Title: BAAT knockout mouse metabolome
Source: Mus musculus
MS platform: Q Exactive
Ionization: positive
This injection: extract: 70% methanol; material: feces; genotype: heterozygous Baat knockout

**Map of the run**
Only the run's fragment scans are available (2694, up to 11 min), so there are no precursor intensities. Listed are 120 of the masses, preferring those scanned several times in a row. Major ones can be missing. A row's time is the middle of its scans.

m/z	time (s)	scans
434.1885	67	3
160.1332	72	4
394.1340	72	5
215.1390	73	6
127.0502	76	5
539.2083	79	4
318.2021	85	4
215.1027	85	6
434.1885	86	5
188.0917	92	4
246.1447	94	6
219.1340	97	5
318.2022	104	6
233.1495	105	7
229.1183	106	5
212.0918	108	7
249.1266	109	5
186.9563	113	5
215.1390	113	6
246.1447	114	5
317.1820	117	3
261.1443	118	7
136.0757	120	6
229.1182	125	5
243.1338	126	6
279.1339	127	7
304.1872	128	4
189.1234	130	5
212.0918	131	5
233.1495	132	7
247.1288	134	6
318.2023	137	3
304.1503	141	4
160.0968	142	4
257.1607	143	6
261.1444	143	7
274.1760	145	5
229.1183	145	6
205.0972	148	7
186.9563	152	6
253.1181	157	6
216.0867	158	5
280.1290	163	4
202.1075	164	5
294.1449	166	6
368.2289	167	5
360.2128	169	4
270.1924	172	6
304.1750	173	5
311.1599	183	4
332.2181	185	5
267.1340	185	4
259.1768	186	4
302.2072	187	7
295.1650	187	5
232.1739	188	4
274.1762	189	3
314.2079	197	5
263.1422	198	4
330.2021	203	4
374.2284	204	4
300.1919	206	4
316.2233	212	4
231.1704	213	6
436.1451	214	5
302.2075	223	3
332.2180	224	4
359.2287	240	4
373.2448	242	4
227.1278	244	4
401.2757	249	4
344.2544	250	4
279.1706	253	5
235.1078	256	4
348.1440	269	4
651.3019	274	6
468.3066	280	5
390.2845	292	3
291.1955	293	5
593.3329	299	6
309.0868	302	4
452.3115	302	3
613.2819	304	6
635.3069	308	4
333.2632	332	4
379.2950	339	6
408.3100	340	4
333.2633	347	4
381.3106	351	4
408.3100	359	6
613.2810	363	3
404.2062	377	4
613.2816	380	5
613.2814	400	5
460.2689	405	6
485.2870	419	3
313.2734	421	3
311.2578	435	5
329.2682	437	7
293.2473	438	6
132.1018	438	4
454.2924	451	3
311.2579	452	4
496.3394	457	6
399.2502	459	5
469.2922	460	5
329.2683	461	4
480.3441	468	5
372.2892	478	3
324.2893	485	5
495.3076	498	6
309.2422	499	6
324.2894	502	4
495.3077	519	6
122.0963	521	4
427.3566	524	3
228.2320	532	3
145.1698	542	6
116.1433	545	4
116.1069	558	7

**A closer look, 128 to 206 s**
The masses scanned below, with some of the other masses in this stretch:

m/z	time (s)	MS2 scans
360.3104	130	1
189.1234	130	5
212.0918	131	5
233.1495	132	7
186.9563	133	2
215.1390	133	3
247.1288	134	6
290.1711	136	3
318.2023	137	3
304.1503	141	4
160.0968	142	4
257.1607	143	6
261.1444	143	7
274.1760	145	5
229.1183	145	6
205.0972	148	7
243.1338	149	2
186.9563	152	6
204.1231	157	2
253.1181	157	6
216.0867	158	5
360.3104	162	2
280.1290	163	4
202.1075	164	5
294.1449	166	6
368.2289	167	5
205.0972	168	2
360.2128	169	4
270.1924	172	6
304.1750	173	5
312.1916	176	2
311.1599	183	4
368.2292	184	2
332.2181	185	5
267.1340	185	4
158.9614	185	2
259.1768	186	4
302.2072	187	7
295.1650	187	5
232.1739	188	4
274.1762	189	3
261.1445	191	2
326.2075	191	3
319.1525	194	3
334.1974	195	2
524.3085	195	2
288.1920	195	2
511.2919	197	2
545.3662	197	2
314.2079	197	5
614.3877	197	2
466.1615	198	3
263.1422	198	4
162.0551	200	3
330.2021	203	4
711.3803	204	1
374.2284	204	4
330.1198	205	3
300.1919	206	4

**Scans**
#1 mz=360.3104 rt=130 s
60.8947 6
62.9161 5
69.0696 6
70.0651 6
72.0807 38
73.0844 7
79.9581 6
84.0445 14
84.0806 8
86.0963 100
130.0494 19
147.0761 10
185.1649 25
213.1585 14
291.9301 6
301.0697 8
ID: By mass alone: 130.0494 C5H8NO3+, 86.0963 C5H12N+, 84.0806 C5H10N+, 84.0445 C4H6NO+, 72.0807 C4H10N+, 70.0651 C4H8N+, 69.0696 C5H9+. Ranked ion formulas (unconfirmed): C20H42NO4+ 0.70.

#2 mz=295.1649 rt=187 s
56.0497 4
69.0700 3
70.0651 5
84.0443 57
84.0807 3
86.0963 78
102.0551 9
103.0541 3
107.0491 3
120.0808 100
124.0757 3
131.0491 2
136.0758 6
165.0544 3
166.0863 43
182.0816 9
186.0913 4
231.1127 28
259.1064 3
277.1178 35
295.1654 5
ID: Ion C15H23N2O4+, likely [M+H]+ of C15H22N2O4; structure open. (p = 0.96). Class: Carboxylic acids and derivatives.
Peak assignments: m/z 56.0497 C3H6N+ | m/z 70.0651 C4H8N+ | m/z 84.0443 C4H6NO+ | m/z 86.0963 C5H12N+ | m/z 102.0551 C4H8NO2+ | m/z 120.0808 C8H10N+ | m/z 136.0758 C8H10NO+ | m/z 166.0863 C9H12NO2+ | m/z 182.0816 C9H12NO3+ | m/z 186.0913 C12H12NO+ | m/z 231.1127 C13H15N2O2+ | m/z 295.1654 precursor
Possible structures for C15H22N2O4 [M+H]+ (probability): 19% H-Leu-Tyr-OH, CC(C)CC(N)C(=O)NC(Cc1ccc(O)cc1)C(=O)O | 6% Ile-Tyr, CCC(C)C(N)C(=O)NC(Cc1ccc(O)cc1)C(=O)O | 75% other

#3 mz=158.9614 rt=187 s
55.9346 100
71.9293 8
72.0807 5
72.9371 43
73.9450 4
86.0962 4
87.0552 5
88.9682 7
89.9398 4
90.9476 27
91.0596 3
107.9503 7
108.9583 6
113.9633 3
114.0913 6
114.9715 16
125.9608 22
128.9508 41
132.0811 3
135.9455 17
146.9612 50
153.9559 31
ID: Reads as salt cluster ion. (p = 0.80)

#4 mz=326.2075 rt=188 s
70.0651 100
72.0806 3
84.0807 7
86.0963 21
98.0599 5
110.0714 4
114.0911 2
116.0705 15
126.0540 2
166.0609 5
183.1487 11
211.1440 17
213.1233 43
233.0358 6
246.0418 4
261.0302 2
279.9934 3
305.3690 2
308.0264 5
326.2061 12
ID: [M+H]+ of C16H27N3O4; a weak lead is Ile-Pro-Pro, CCC(C)C(N)C(=O)N1CCCC1C(=O)N1CCCC1C(=O)O or something close to it. (p = 0.56). Class: Polypeptides.
Peak assignments: m/z 70.0651 C4H8N+ | m/z 84.0807 C5H10N+ | m/z 86.0963 C5H12N+ | m/z 98.0599 C5H8NO+ | m/z 110.0714 C5H8N3+ | m/z 116.0705 C5H10NO2+ | m/z 166.0609 C7H8N3O2+ | m/z 183.1487 C10H19N2O+ | m/z 211.1440 C11H19N2O2+ | m/z 213.1233 C10H17N2O3+ | m/z 326.2061 precursor

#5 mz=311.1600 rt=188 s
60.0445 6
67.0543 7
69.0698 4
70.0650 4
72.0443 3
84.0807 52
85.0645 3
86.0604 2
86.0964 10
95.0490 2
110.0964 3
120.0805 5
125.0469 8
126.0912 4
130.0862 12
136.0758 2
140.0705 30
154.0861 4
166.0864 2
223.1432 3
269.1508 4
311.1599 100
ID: Ion C15H23N2O5+, likely [M+H]+ of C15H22N2O5; structure open. (p = 0.87). Class: Carboxylic acids and derivatives.
Peak assignments: m/z 60.0445 C2H6NO+ | m/z 67.0543 C5H7+ | m/z 69.0698 C5H9+ | m/z 70.0650 C4H8N+ | m/z 72.0443 C3H6NO+ | m/z 84.0807 C5H10N+ | m/z 85.0645 C5H9O+ | m/z 86.0964 C5H12N+ | m/z 110.0964 C7H12N+ | m/z 120.0805 C8H10N+ | m/z 125.0469 C6H7NO2+• | m/z 126.0912 C7H12NO+ | m/z 130.0862 C6H12NO2+ | m/z 140.0705 C7H10NO2+ | m/z 154.0861 C8H12NO2+ | m/z 223.1432 C12H19N2O2+ loss of C3H4O3 | m/z 311.1599 precursor

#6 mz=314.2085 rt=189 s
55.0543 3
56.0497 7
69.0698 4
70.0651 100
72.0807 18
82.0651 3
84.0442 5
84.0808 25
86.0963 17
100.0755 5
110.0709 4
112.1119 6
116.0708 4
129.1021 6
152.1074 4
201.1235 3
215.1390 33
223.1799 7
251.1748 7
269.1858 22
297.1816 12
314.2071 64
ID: Tentative composition C15H28N3O4+. A better scan would help confirm this. (p = 0.53).
Peak assignments: m/z 56.0497 C3H6N+ | m/z 70.0651 C4H8N+ | m/z 72.0807 C4H10N+ | m/z 84.0442 C4H6NO+ | m/z 84.0808 C5H10N+ | m/z 86.0963 C5H12N+ | m/z 100.0755 C5H10NO+ | m/z 112.1119 C7H14N+ | m/z 129.1021 C6H13N2O+ | m/z 215.1390 C10H19N2O3+ loss of C5H9NO | m/z 223.1799 C13H23N2O+ loss of C2H5NO3 | m/z 251.1748 C14H23N2O2+ loss of CH5NO2 | m/z 269.1858 C14H25N2O3+ loss of CH3NO | m/z 297.1816 C15H25N2O4+ loss of NH3 | m/z 314.2071 precursor
Possible structures for C15H27N3O4 [M+H]+ (probability): 10% Val-Pro-Val, CC(C)C(N)C(=O)N1CCCC1C(=O)NC(C(=O)O)C(C)C | 4% Pro-Val-Val, CC(C)C(NC(=O)C(NC(=O)C1CCCN1)C(C)C)C(=O)O | 3% Val-Val-Pro, CC(C)C(N)C(=O)NC(C(=O)N1CCCC1C(=O)O)C(C)C | 83% other

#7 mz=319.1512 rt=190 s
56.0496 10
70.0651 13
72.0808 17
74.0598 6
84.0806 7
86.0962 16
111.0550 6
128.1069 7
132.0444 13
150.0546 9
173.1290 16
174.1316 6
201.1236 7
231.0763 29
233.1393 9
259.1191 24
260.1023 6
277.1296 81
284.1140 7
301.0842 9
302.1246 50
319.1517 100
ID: Tentative composition C14H19N6O3+. A better scan would help confirm this. (p = 0.73).
Peak assignments: m/z 56.0496 C3H6N+ | m/z 70.0651 C4H8N+ | m/z 72.0808 C4H10N+ | m/z 74.0598 C3H8NO+ | m/z 84.0806 C5H10N+ | m/z 86.0962 C5H12N+ | m/z 111.0550 C5H7N2O+ | m/z 128.1069 C7H14NO+ | m/z 132.0444 C8H6NO+ | m/z 150.0546 C8H8NO2+ | m/z 231.0763 C12H11N2O3+ loss of C2H8N4 | m/z 233.1393 C12H17N4O+ loss of C2H2N2O2 | m/z 259.1191 C13H15N4O2+ loss of CH4N2O | m/z 260.1023 C13H14N3O3+ loss of CH5N3 | m/z 277.1296 C13H17N4O3+ loss of CH2N2 | m/z 284.1140 C14H14N5O2+ loss of H2O + NH3 | m/z 302.1246 C14H16N5O3+ loss of NH3 | m/z 319.1517 precursor

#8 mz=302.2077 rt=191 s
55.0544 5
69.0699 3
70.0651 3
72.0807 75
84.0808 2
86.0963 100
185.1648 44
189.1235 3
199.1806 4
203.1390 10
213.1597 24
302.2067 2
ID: [M+H]+ of C14H27N3O4; a weak lead is Ile-Val-Ala, CCC(C)C(N)C(=O)NC(C(=O)NC(C)C(=O)O)C(C)C or something close to it. (p = 0.51). Class: Polypeptides.
Peak assignments: m/z 55.0544 C4H7+ | m/z 72.0807 C4H10N+ | m/z 86.0963 C5H12N+ | m/z 185.1648 C10H21N2O+ | m/z 203.1390 C9H19N2O3+ loss of C5H9NO | m/z 213.1597 C11H21N2O2+ loss of C3H7NO2 | m/z 302.2067 precursor
Possible structures for C14H27N3O4 [M+H]+ (probability): 24% Ile-Val-Ala, CCC(C)C(N)C(=O)NC(C(=O)NC(C)C(=O)O)C(C)C | 4% Val-Ile-Ala, CCC(C)C(NC(=O)C(N)C(C)C)C(=O)NC(C)C(=O)O | 3% Leu-Val-Ala, CC(C)CC(N)C(=O)NC(C(=O)NC(C)C(=O)O)C(C)C | 69% other

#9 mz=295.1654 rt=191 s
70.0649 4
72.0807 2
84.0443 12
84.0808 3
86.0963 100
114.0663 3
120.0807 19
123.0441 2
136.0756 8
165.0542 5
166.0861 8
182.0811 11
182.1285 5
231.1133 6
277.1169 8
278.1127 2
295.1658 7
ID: [M+H]+ of C15H22N2O4; a weak lead is H-Leu-Tyr-OH, CC(C)CC(N)C(=O)NC(Cc1ccc(O)cc1)C(=O)O or something close to it. (p = 0.55). Class: Carboxylic acids and derivatives.
Peak assignments: m/z 84.0443 C4H6NO+ | m/z 86.0963 C5H12N+ | m/z 120.0807 C8H10N+ | m/z 136.0756 C8H10NO+ | m/z 165.0542 C9H9O3+ | m/z 166.0861 C9H12NO2+ | m/z 182.0811 C9H12NO3+ | m/z 231.1133 C13H15N2O2+ | m/z 295.1658 precursor

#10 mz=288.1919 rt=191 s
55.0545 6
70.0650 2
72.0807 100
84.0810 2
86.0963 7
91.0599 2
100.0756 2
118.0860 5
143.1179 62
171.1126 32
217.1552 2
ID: Likely Ala-Val-Val, CC(N)C(=O)NC(C(=O)NC(C(=O)O)C(C)C)C(C)C or a close isomer (C13H25N3O4, [M+H]+). (p = 0.71). Class: Polypeptides.
Peak assignments: m/z 55.0545 C4H7+ | m/z 72.0807 C4H10N+ | m/z 86.0963 C5H12N+ | m/z 118.0860 C5H12NO2+ | m/z 143.1179 C7H15N2O+ | m/z 171.1126 C8H15N2O2+

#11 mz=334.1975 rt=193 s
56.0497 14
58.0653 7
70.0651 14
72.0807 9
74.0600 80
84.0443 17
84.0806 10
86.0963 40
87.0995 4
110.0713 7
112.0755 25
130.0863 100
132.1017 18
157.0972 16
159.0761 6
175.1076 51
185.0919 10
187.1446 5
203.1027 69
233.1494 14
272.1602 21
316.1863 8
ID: [M+H]+ of C14H27N3O6; a weak lead is Thr-Thr-Leu, CC(C)CC(NC(=O)C(NC(=O)C(N)C(C)O)C(C)O)C(=O)O or something close to it. (p = 0.51). Class: Polypeptides.
Peak assignments: m/z 56.0497 C3H6N+ | m/z 58.0653 C3H8N+ | m/z 70.0651 C4H8N+ | m/z 72.0807 C4H10N+ | m/z 74.0600 C3H8NO+ | m/z 84.0443 C4H6NO+ | m/z 84.0806 C5H10N+ | m/z 86.0963 C5H12N+ | m/z 110.0713 C5H8N3+ | m/z 112.0755 C6H10NO+ | m/z 130.0863 C6H12NO2+ | m/z 132.1017 C6H14NO2+ | m/z 157.0972 C7H13N2O2+ | m/z 159.0761 C6H11N2O3+ | m/z 175.1076 C7H15N2O3+ | m/z 185.0919 C8H13N2O3+ | m/z 187.1446 C9H19N2O2+ | m/z 203.1027 C8H15N2O4+ | m/z 233.1494 C10H21N2O4+ | m/z 272.1602 C12H22N3O4+ loss of C2H6O2 | m/z 316.1863 C14H26N3O5+ loss of H2O
Possible structures for C14H27N3O6 [M+H]+ (probability): 15% Thr-Thr-Leu, CC(C)CC(NC(=O)C(NC(=O)C(N)C(C)O)C(C)O)C(=O)O | 11% Thr-Thr-Ile, CCC(C)C(NC(=O)C(NC(=O)C(N)C(C)O)C(C)O)C(=O)O | 74% other

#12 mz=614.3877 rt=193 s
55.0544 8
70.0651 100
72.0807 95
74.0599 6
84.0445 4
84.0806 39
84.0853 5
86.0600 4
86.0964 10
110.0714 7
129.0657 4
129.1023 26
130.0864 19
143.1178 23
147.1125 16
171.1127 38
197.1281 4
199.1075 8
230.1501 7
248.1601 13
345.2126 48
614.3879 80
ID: Ion C28H52N7O8+, likely [M+H]+ of C28H51N7O8; structure open. (p = 0.84). Class: Polypeptides. A better scan would help confirm this.
Peak assignments: m/z 55.0544 C4H7+ | m/z 70.0651 C4H8N+ | m/z 72.0807 C4H10N+ | m/z 74.0599 C3H8NO+ | m/z 84.0445 C4H6NO+ | m/z 84.0806 C5H10N+ | m/z 86.0600 C4H8NO+ | m/z 86.0964 C5H12N+ | m/z 110.0714 C5H8N3+ | m/z 129.1023 C6H13N2O+ | m/z 130.0864 C6H12NO2+ | m/z 143.1178 C7H15N2O+ | m/z 147.1125 C6H15N2O2+ | m/z 171.1127 C8H15N2O2+ | m/z 197.1281 C10H17N2O2+ | m/z 199.1075 C9H15N2O3+ | m/z 230.1501 C10H20N3O3+ | m/z 248.1601 C10H22N3O4+ | m/z 345.2126 C15H29N4O5+ | m/z 614.3879 precursor
Possible structures for C28H51N7O8 [M+H]+ (probability): 12% CC(C)CC(NC(=O)C(NC(=O)C(N)C(C)C)C(C)O)C(=O)NCC(=O)N1CCCC1C(=O)NC(CCCCN)C(=O)O (in silico) | 88% other

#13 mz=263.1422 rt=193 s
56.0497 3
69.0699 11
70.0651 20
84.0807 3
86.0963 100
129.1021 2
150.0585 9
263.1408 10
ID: Ion C11H23N2O3S+, likely [M+H]+ of C11H22N2O3S; structure open. (p = 0.94). Class: Carboxylic acids and derivatives.
Peak assignments: m/z 69.0699 C5H9+ | m/z 70.0651 C4H8N+ | m/z 86.0963 C5H12N+ | m/z 150.0585 C5H12NO2S+ | m/z 263.1408 precursor
Possible structures for C11H22N2O3S [M+H]+ (probability): 17% Leu-met, CSCCC(NC(=O)C(N)CC(C)C)C(=O)O | 7% H-Ile-Met-OH, CCC(C)C(N)C(=O)NC(CCSC)C(=O)O | 76% other

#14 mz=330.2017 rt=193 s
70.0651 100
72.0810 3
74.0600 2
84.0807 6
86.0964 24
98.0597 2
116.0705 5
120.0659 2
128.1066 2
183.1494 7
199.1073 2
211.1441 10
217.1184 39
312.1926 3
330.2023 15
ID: [M+H]+ of C15H27N3O5; a weak lead is Ile-Pro-Thr, CCC(C)C(N)C(=O)N1CCCC1C(=O)NC(C(=O)O)C(C)O or something close to it. (p = 0.62). Class: Carboxylic acids and derivatives.
Peak assignments: m/z 70.0651 C4H8N+ | m/z 84.0807 C5H10N+ | m/z 86.0964 C5H12N+ | m/z 116.0705 C5H10NO2+ | m/z 183.1494 C10H19N2O+ | m/z 211.1441 C11H19N2O2+ | m/z 217.1184 C9H17N2O4+ | m/z 330.2023 precursor

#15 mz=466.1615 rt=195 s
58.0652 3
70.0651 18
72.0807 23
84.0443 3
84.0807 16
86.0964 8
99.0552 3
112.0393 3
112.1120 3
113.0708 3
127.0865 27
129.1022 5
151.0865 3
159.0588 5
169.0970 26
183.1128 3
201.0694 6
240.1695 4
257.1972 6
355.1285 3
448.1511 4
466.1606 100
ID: Precursor loses H2O to 448.1511. By mass alone: 169.0970 C8H13N2O2+, 151.0865 C8H11N2O+, 129.1022 C6H13N2O+, 127.0865 C6H11N2O+, 113.0708 C5H9N2O+, 112.1120 C7H14N+, 112.0393 C5H6NO2+, 99.0552 C4H7N2O+, 86.0964 C5H12N+, 84.0807 C5H10N+, 84.0443 C4H6NO+, 72.0807 C4H10N+, 70.0651 C4H8N+, 58.0652 C3H8N+. Ranked ion formulas (unconfirmed): C19H29N3NaO7S+ 0.46; C25H28N3O2S2+ 0.41; C24H24N3O7+ 0.13.

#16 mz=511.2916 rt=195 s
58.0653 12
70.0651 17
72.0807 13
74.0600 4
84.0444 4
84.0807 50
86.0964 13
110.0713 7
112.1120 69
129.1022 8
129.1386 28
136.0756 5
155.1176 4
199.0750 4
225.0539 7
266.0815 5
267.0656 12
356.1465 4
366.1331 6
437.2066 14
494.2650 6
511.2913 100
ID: Tentative composition C28H39N4O5+. This ion alone may not settle the call. (p = 0.66).
Peak assignments: m/z 58.0653 C3H8N+ | m/z 70.0651 C4H8N+ | m/z 72.0807 C4H10N+ | m/z 74.0600 C3H8NO+ | m/z 84.0444 C4H6NO+ | m/z 84.0807 C5H10N+ | m/z 86.0964 C5H12N+ | m/z 110.0713 C5H8N3+ | m/z 112.1120 C7H14N+ | m/z 129.1022 C6H13N2O+ | m/z 129.1386 C7H17N2+ | m/z 136.0756 C8H10NO+ | m/z 155.1176 C8H15N2O+ | m/z 199.0750 C13H11O2+ | m/z 225.0539 C14H9O3+ | m/z 266.0815 C16H12NO3+ | m/z 366.1331 C21H20NO5+ | m/z 437.2066 C25H29N2O5+ loss of C3H10N2 | m/z 494.2650 C28H36N3O5+ loss of NH3 | m/z 511.2913 precursor

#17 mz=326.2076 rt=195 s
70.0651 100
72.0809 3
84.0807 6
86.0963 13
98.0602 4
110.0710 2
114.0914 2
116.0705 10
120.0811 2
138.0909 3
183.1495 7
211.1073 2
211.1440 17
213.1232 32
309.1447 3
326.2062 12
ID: [M+H]+ of C16H27N3O4; a weak lead is Ile-Pro-Pro, CCC(C)C(N)C(=O)N1CCCC1C(=O)N1CCCC1C(=O)O or something close to it. (p = 0.57). Class: Polypeptides.
Peak assignments: m/z 70.0651 C4H8N+ | m/z 84.0807 C5H10N+ | m/z 86.0963 C5H12N+ | m/z 116.0705 C5H10NO2+ | m/z 183.1495 C10H19N2O+ | m/z 211.1440 C11H19N2O2+ | m/z 213.1232 C10H17N2O3+ | m/z 326.2062 precursor

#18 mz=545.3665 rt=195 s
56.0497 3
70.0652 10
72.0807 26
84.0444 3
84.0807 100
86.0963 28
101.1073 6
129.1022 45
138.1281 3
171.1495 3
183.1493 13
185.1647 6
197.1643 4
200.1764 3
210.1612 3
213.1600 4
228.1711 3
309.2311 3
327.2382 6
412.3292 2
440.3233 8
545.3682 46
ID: Ion C25H49N6O7+, likely [M+H]+ of C25H48N6O7; structure open. (p = 0.82). Class: Carboxylic acids and derivatives.
Peak assignments: m/z 70.0652 C4H8N+ | m/z 72.0807 C4H10N+ | m/z 84.0807 C5H10N+ | m/z 86.0963 C5H12N+ | m/z 101.1073 C5H13N2+ | m/z 129.1022 C6H13N2O+ | m/z 183.1493 C10H19N2O+ | m/z 185.1647 C10H21N2O+ | m/z 213.1600 C11H21N2O2+ | m/z 327.2382 C16H31N4O3+ | m/z 440.3233 C22H42N5O4+ | m/z 545.3682 precursor
Possible structures for C25H48N6O7 [M+H]+ (probability): 9% CCC(C)C(NC(=O)C(NC(=O)C(NC(=O)C(N)CCCCN)C(C)C)C(C)C)C(=O)NC(CO)C(=O)O (in silico) | 3% CC(C)CC(NC(=O)C(NC(=O)C(NC(=O)C(N)CCCCN)C(C)C)C(C)C)C(=O)NC(CO)C(=O)O (in silico) | 88% other

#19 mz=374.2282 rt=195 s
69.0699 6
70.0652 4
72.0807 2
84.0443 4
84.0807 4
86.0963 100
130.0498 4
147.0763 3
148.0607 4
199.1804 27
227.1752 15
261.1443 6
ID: [M+H]+ of C17H31N3O6; a weak lead is Ile-Ile-Glu, CCC(C)C(N)C(=O)NC(C(=O)NC(CCC(=O)O)C(=O)O)C(C)CC or something close to it. (p = 0.51).
Peak assignments: m/z 69.0699 C5H9+ | m/z 84.0443 C4H6NO+ | m/z 84.0807 C5H10N+ | m/z 86.0963 C5H12N+ | m/z 148.0607 C5H10NO4+ | m/z 199.1804 C11H23N2O+ | m/z 227.1752 C12H23N2O2+ | m/z 261.1443 C11H21N2O5+
Possible structures for C17H31N3O6 [M+H]+ (probability): 17% Ile-Ile-Glu, CCC(C)C(N)C(=O)NC(C(=O)NC(CCC(=O)O)C(=O)O)C(C)CC | 10% Leu-Leu-Glu, CC(C)CC(N)C(=O)NC(CC(C)C)C(=O)NC(CCC(=O)O)C(=O)O | 7% Ile-Leu-Glu, CCC(C)C(N)C(=O)NC(CC(C)C)C(=O)NC(CCC(=O)O)C(=O)O | 5% Leu-Ile-Glu, CCC(C)C(NC(=O)C(N)CC(C)C)C(=O)NC(CCC(=O)O)C(=O)O | 61% other

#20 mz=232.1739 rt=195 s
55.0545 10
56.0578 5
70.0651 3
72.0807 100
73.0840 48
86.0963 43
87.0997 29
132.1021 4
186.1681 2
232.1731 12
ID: [M+H]+ of C11H22N2O3; a weak lead is ValylIsoleucine, CCC(C)C(NC(=O)C(N)C(C)C)C(=O)O or something close to it. What was isolated is the M+1 isotope of that ion. (p = 0.51)

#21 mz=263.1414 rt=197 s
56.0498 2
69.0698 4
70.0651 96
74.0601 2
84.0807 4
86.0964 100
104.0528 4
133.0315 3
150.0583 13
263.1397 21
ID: Ion C11H23N2O3S+, likely [M+H]+ of C11H22N2O3S; structure open. (p = 0.94). Class: Carboxylic acids and derivatives.
Peak assignments: m/z 70.0651 C4H8N+ | m/z 86.0964 C5H12N+ | m/z 104.0528 C4H10NS+ | m/z 150.0583 C5H12NO2S+ | m/z 263.1397 precursor
Possible structures for C11H22N2O3S [M+H]+ (probability): 17% Leu-met, CSCCC(NC(=O)C(N)CC(C)C)C(=O)O | 7% H-Ile-Met-OH, CCC(C)C(N)C(=O)NC(CCSC)C(=O)O | 76% other

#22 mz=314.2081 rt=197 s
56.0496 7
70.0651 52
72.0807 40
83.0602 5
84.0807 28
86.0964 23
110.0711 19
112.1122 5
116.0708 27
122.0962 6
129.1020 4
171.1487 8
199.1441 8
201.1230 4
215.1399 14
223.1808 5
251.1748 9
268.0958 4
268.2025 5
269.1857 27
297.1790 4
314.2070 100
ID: Tentative composition C15H28N3O4+. (p = 0.90). Class: Carboxylic acids and derivatives. A better scan would help confirm this.
Peak assignments: m/z 56.0496 C3H6N+ | m/z 70.0651 C4H8N+ | m/z 72.0807 C4H10N+ | m/z 83.0602 C4H7N2+ | m/z 84.0807 C5H10N+ | m/z 86.0964 C5H12N+ | m/z 110.0711 C5H8N3+ | m/z 112.1122 C7H14N+ | m/z 116.0708 C5H10NO2+ | m/z 122.0962 C8H12N+ | m/z 129.1020 C6H13N2O+ | m/z 171.1487 C9H19N2O+ | m/z 199.1441 C10H19N2O2+ | m/z 201.1230 C9H17N2O3+ | m/z 223.1808 C13H23N2O+ loss of C2H5NO3 | m/z 251.1748 C14H23N2O2+ loss of CH5NO2 | m/z 268.2025 C14H26N3O2+ loss of CH2O2 | m/z 269.1857 C14H25N2O3+ loss of CH3NO | m/z 314.2070 precursor

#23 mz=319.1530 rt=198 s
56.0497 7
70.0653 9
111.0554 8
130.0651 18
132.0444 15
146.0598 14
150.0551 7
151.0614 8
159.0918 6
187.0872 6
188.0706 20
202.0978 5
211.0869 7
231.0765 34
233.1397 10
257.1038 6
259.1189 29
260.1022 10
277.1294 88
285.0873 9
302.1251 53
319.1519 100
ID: By mass alone: 159.0918 C10H11N2+, 151.0614 C6H7N4O+, 130.0651 C9H8N+, 111.0554 C5H7N2O+, 70.0653 C4H8N+, 56.0497 C3H6N+.

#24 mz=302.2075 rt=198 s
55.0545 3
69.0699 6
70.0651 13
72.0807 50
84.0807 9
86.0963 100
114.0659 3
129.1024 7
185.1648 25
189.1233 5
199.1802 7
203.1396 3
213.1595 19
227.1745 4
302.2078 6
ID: [M+H]+ of C14H27N3O4; a weak lead is Ile-Val-Ala, CCC(C)C(N)C(=O)NC(C(=O)NC(C)C(=O)O)C(C)C or something close to it. (p = 0.51).
Peak assignments: m/z 69.0699 C5H9+ | m/z 70.0651 C4H8N+ | m/z 72.0807 C4H10N+ | m/z 84.0807 C5H10N+ | m/z 86.0963 C5H12N+ | m/z 129.1024 C6H13N2O+ | m/z 185.1648 C10H21N2O+ | m/z 189.1233 C8H17N2O3+ | m/z 199.1802 C11H23N2O+ | m/z 213.1595 C11H21N2O2+ loss of C3H7NO2 | m/z 302.2078 precursor
Possible structures for C14H27N3O4 [M+H]+ (probability): 24% Ile-Val-Ala, CCC(C)C(N)C(=O)NC(C(=O)NC(C)C(=O)O)C(C)C | 4% Val-Ile-Ala, CCC(C)C(NC(=O)C(N)C(C)C)C(=O)NC(C)C(=O)O | 3% Leu-Val-Ala, CC(C)CC(N)C(=O)NC(C(=O)NC(C)C(=O)O)C(C)C | 69% other

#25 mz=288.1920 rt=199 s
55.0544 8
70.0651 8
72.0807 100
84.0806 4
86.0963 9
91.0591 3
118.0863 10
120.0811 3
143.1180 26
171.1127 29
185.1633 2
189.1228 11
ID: [M+H]+ of C13H25N3O4; a weak lead is Val-Ala-Val, CC(NC(=O)C(N)C(C)C)C(=O)NC(C(=O)O)C(C)C or something close to it. (p = 0.53). Class: Polypeptides.
Peak assignments: m/z 55.0544 C4H7+ | m/z 70.0651 C4H8N+ | m/z 72.0807 C4H10N+ | m/z 86.0963 C5H12N+ | m/z 118.0863 C5H12NO2+ | m/z 143.1180 C7H15N2O+ | m/z 171.1127 C8H15N2O2+ | m/z 189.1228 C8H17N2O3+ loss of C5H9NO

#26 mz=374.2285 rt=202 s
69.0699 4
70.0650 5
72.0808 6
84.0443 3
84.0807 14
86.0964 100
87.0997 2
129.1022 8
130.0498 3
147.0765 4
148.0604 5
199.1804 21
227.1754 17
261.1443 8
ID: [M+H]+ of C17H31N3O6; a weak lead is Ile-Ile-Glu, CCC(C)C(N)C(=O)NC(C(=O)NC(CCC(=O)O)C(=O)O)C(C)CC or something close to it. (p = 0.51).
Peak assignments: m/z 69.0699 C5H9+ | m/z 70.0650 C4H8N+ | m/z 72.0808 C4H10N+ | m/z 84.0807 C5H10N+ | m/z 86.0964 C5H12N+ | m/z 129.1022 C6H13N2O+ | m/z 148.0604 C5H10NO4+ | m/z 199.1804 C11H23N2O+ | m/z 227.1754 C12H23N2O2+ | m/z 261.1443 C11H21N2O5+
Possible structures for C17H31N3O6 [M+H]+ (probability): 17% Ile-Ile-Glu, CCC(C)C(N)C(=O)NC(C(=O)NC(CCC(=O)O)C(=O)O)C(C)CC | 10% Leu-Leu-Glu, CC(C)CC(N)C(=O)NC(CC(C)C)C(=O)NC(CCC(=O)O)C(=O)O | 7% Ile-Leu-Glu, CCC(C)C(N)C(=O)NC(CC(C)C)C(=O)NC(CCC(=O)O)C(=O)O | 5% Leu-Ile-Glu, CCC(C)C(NC(=O)C(N)CC(C)C)C(=O)NC(CCC(=O)O)C(=O)O | 61% other

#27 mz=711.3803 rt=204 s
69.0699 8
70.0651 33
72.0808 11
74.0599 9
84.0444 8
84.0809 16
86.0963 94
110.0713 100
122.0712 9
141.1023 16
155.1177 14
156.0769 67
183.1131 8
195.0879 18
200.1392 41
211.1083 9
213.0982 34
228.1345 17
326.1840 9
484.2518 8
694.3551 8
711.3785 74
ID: Ranked ion formulas (unconfirmed): C34H55N4O12+ 0.63. If right, neutral C34H54N4O12, [M+H]+. If C34H55N4O12+: fragments: 694.3551 C34H52N3O12+, 228.1345 C10H18N3O3+, 213.0982 C8H13N4O3+, 211.1083 C10H15N2O3+, 200.1392 C9H18N3O2+, 195.0879 C8H11N4O2+, 183.1131 C9H15N2O2+, 156.0769 C6H10N3O2+, 155.1177 C8H15N2O+, 141.1023 C7H13N2O+, 122.0712 C6H8N3+, 110.0713 C5H8N3+, 86.0963 C5H12N+, 84.0809 C5H10N+, 84.0444 C4H6NO+, 74.0599 C3H8NO+, 72.0808 C4H10N+, 70.0651 C4H8N+, 69.0699 C5H9+.

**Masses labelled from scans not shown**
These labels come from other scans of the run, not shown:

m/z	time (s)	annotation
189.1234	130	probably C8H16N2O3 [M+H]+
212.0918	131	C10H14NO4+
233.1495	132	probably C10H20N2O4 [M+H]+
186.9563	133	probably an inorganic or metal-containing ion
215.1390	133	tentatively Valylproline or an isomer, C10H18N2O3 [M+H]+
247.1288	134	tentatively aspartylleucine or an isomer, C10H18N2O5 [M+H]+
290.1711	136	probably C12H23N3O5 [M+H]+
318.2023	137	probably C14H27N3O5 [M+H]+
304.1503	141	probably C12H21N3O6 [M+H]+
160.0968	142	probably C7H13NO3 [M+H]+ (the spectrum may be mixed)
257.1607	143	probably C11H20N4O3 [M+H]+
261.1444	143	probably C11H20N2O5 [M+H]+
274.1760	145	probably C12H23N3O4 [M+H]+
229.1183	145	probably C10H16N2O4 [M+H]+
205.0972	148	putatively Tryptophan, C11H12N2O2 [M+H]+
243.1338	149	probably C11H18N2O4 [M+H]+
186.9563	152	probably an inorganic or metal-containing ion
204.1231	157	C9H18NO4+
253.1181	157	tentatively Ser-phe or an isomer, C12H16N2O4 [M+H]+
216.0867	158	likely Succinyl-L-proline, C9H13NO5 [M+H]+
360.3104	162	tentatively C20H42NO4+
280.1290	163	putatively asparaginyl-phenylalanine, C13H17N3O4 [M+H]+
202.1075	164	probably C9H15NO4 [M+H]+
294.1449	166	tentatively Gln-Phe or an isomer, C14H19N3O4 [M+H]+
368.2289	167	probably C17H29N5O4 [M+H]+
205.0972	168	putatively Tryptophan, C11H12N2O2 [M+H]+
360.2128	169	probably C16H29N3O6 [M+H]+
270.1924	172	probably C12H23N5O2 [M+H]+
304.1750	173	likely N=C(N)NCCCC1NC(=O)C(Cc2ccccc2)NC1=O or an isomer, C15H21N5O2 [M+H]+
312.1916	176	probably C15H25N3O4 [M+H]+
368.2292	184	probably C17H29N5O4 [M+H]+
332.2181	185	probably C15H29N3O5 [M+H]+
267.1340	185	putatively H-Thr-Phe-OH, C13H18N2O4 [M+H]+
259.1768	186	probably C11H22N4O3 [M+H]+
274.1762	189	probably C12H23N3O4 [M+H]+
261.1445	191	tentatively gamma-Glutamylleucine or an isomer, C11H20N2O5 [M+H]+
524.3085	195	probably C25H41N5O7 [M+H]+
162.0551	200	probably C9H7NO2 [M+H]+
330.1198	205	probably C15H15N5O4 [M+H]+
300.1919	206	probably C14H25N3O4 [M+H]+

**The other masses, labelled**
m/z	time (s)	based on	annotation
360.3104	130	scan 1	unknown
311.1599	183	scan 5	probably C15H22N2O5 [M+H]+
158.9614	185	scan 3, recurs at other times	probably a salt cluster ion (perhaps background, or a peak's tail)
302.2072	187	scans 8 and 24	tentatively Ile-Val-Ala or an isomer, C14H27N3O4 [M+H]+
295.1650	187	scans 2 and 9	tentatively H-Leu-Tyr-OH or an isomer, C15H22N2O4 [M+H]+
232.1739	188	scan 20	perhaps an isotope peak of C11H23N2O3+
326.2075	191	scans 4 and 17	tentatively Ile-Pro-Pro or an isomer, C16H27N3O4 [M+H]+
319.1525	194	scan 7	tentatively C14H19N6O3+
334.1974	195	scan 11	tentatively Thr-Thr-Leu or an isomer, C14H27N3O6 [M+H]+
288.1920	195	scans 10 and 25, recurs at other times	likely Ala-Val-Val or an isomer, C13H25N3O4 [M+H]+ (perhaps background, or a peak's tail)
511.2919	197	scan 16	tentatively C28H39N4O5+
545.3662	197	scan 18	probably C25H48N6O7 [M+H]+
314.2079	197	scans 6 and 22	tentatively C15H28N3O4+
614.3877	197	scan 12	probably C28H51N7O8 [M+H]+
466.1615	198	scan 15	unknown
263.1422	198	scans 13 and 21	probably C11H22N2O3S [M+H]+
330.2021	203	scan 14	tentatively Ile-Pro-Thr or an isomer, C15H27N3O5 [M+H]+
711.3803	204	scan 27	unknown
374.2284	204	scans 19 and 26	tentatively Ile-Ile-Glu or an isomer, C17H31N3O6 [M+H]+